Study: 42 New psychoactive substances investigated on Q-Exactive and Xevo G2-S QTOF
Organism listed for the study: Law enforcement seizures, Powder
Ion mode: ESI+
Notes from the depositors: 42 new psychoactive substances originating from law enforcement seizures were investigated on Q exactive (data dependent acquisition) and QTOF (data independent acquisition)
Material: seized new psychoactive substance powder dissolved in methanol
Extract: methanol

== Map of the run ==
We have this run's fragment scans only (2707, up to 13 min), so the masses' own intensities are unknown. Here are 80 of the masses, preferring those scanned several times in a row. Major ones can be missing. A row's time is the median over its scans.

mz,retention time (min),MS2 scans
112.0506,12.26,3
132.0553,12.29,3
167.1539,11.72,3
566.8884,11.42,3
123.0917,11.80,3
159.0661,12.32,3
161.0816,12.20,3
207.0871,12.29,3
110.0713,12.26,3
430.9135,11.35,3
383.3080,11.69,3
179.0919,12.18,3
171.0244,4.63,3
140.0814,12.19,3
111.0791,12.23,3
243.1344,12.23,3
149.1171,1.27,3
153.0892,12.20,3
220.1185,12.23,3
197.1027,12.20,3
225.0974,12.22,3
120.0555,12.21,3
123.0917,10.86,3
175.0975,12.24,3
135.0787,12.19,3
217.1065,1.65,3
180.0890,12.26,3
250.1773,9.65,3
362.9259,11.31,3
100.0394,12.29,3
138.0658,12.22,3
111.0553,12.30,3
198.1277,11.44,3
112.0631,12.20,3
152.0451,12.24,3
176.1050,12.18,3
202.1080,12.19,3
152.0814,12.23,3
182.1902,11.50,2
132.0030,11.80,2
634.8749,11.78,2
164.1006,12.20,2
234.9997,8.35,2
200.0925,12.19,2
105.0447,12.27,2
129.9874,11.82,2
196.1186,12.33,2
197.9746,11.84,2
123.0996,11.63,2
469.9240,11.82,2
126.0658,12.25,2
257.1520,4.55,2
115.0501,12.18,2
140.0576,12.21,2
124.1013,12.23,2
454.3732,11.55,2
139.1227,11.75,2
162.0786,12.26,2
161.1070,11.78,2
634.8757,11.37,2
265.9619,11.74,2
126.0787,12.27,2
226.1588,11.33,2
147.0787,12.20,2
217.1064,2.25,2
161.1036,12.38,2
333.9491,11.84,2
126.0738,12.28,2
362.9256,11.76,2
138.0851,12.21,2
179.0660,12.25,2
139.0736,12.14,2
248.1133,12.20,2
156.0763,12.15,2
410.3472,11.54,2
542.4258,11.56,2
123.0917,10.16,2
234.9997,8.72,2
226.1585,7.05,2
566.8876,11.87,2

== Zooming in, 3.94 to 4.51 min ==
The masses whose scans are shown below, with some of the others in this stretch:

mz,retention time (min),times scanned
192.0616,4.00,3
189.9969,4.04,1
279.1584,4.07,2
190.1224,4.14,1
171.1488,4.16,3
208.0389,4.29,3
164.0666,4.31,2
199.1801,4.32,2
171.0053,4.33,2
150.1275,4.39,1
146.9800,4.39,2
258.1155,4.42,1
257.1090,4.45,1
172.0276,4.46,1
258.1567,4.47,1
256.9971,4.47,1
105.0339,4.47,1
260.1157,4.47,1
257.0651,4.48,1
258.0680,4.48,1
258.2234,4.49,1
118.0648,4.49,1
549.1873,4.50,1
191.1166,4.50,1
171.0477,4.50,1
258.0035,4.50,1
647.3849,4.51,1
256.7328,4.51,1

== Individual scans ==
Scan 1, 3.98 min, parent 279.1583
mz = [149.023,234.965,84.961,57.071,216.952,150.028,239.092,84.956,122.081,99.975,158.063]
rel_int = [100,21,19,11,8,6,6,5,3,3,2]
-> Ion C16H23O4+, likely [M+H]+ of C16H22O4; structure open. (p = 0.99). Class: Benzene and substituted derivatives.
Fragment ions: 57.071 C4H9+; 149.023 C8H5O3+

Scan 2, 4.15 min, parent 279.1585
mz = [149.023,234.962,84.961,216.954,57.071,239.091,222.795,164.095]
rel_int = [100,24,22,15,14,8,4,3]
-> Ion C16H23O4+, likely [M+H]+ of C16H22O4; structure open. (p = 1.00). Class: Benzene and substituted derivatives.
Fragment ions: 57.071 C4H9+; 149.023 C8H5O3+

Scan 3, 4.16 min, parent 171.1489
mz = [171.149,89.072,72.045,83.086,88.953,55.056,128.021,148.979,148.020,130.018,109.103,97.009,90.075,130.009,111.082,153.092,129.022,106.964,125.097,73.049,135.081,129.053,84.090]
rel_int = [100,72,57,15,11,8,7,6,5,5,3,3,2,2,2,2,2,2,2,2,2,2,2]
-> Ion C9H19N2O+, likely [M+H]+ of C9H18N2O; structure open. (p = 0.91).
Chance of each structure for C9H18N2O [M+H]+: 3-Cyclohexyl-1,1-dimethylurea, CN(C)C(=O)NC1CCCCC1: 49%; something else: 51%
Fragment ions: 55.056 C4H7+; 72.045 C3H6NO+; 83.086 C6H11+; 89.072 C3H9N2O+; 171.149 C9H19N2O+ (precursor)

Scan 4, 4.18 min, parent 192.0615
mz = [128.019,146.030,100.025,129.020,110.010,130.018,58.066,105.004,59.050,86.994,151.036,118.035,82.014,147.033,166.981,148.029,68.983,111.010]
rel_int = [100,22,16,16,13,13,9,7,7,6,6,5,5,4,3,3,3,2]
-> Not annotated.

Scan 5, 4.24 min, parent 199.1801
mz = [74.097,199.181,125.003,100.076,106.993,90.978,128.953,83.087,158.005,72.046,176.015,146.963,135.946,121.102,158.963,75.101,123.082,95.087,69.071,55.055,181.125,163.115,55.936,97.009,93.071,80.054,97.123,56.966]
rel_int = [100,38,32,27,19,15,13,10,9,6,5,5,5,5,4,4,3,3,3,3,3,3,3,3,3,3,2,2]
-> Ion C11H23N2O+, likely [M+H]+ of C11H22N2O; structure open. (p = 0.92). Class: Organic carbonic acids and derivatives.
Chance of each structure for C11H22N2O [M+H]+: 3-cyclohexyl-1,1-diethylurea, CCN(CC)C(=O)NC1CCCCC1: 36%; something else: 64%
Fragment ions: 72.046 C3H6NO+; 74.097 C4H12N+; 83.087 C6H11+; 100.076 C5H10NO+; 121.102 C9H13+; 199.181 C11H23N2O+ (precursor)

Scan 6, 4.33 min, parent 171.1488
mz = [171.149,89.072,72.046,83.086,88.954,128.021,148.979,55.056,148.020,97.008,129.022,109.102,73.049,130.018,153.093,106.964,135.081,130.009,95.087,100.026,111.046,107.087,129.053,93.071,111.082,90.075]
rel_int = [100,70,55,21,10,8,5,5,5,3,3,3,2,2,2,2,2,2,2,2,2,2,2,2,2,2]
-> Ion C9H19N2O+, likely [M+H]+ of C9H18N2O; structure open. (p = 0.91).
Chance of each structure for C9H18N2O [M+H]+: 3-Cyclohexyl-1,1-dimethylurea, CN(C)C(=O)NC1CCCCC1: 49%; something else: 51%
Fragment ions: 55.056 C4H7+; 72.046 C3H6NO+; 83.086 C6H11+; 89.072 C3H9N2O+; 171.149 C9H19N2O+ (precursor)

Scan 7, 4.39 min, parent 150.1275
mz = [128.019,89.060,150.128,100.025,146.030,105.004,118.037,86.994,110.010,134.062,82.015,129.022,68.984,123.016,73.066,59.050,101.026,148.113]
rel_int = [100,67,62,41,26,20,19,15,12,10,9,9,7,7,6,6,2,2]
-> Not annotated.

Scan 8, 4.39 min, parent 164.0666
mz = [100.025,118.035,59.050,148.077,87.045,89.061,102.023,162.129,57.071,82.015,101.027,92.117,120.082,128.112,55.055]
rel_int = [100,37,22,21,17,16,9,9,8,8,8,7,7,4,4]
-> Reads as magnesium adduct ion (MgC6H10N3O+). A better scan would help confirm this. (p = 0.88)

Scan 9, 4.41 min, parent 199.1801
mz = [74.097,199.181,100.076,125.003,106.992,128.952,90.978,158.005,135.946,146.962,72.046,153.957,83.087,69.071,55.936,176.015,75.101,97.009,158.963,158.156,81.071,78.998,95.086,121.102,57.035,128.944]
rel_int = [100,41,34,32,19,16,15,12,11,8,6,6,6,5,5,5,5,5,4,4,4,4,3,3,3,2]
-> Ion C11H23N2O+, likely [M+H]+ of C11H22N2O; structure open. (p = 0.92). Class: Organic carbonic acids and derivatives.
Chance of each structure for C11H22N2O [M+H]+: 3-cyclohexyl-1,1-diethylurea, CCN(CC)C(=O)NC1CCCCC1: 36%; something else: 64%
Fragment ions: 69.071 C5H9+; 72.046 C3H6NO+; 74.097 C4H12N+; 83.087 C6H11+; 100.076 C5H10NO+; 158.156 C9H20NO+; 199.181 C11H23N2O+ (precursor)

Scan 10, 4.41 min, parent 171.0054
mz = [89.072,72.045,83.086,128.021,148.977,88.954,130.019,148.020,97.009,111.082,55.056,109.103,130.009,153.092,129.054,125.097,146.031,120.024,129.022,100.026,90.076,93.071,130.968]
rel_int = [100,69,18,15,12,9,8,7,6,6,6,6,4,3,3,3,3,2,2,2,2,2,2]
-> Not annotated.

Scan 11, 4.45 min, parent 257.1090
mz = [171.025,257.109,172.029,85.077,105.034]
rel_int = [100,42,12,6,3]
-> Ion C12H15F2N2O2+, likely [M+H]+ of C12H14F2N2O2; structure open. (p = 0.98). Class: Benzodioxoles.
Chance of each structure for C12H14F2N2O2 [M+H]+: 1-[(2,2-difluoro-1,3-benzodioxol-5-yl)methyl]piperazine, FC1(F)Oc2ccc(CN3CCNCC3)cc2O1: 42%; something else: 58%
Fragment ions: 85.077 C4H9N2+; 171.025 C8H5F2O2+; 257.109 C12H15F2N2O2+ (precursor)

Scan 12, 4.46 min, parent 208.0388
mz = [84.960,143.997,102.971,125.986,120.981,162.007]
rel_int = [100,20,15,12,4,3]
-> Reads as calcium adduct ion (CaC7H10N3O2+). (p = 0.80)

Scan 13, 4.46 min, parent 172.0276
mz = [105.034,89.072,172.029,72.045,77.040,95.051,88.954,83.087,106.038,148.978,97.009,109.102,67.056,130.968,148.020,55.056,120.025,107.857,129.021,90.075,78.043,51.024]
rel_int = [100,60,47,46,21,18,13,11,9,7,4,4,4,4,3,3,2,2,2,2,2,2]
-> By mass alone: 95.051 C6H7O+.

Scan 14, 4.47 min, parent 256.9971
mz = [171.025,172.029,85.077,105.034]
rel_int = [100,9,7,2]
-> Ranked ion formulas (unconfirmed): C12H5ClF3O+ 0.25.

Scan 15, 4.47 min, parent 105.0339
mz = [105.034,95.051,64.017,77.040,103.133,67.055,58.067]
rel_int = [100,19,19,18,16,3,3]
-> Losses from the precursor: CO to 77.040. By mass alone: 58.067 C3H8N+.

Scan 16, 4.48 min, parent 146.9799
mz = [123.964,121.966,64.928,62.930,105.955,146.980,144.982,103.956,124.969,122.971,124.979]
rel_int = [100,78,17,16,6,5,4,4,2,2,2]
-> Likely inorganic or metal-containing ion. (p = 0.80)

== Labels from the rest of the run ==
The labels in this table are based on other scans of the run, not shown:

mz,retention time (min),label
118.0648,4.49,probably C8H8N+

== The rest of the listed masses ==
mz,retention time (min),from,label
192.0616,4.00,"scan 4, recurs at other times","unknown (perhaps background, or a peak's tail)"
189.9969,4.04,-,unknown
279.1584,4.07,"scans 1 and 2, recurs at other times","probably C16H22O4 [M+H]+ (perhaps background, or a peak's tail)"
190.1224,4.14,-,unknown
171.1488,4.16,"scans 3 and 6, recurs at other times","probably C9H18N2O [M+H]+ (perhaps background, or a peak's tail)"
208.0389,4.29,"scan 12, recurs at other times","probably a calcium adduct ion (perhaps background, or a peak's tail)"
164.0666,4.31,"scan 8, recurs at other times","probably a magnesium adduct ion (perhaps background, or a peak's tail)"
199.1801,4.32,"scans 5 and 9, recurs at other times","probably C11H22N2O [M+H]+ (perhaps background, or a peak's tail)"
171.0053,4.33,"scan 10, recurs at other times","unknown (perhaps background, or a peak's tail)"
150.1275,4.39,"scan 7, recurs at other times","unknown (perhaps background, or a peak's tail)"
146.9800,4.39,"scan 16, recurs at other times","probably an inorganic or metal-containing ion (perhaps background, or a peak's tail)"
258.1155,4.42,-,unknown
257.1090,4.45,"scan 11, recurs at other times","probably C12H14F2N2O2 [M+H]+ (perhaps background, or a peak's tail)"
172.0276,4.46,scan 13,unknown
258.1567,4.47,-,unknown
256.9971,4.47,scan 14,unknown
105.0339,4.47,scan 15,unknown
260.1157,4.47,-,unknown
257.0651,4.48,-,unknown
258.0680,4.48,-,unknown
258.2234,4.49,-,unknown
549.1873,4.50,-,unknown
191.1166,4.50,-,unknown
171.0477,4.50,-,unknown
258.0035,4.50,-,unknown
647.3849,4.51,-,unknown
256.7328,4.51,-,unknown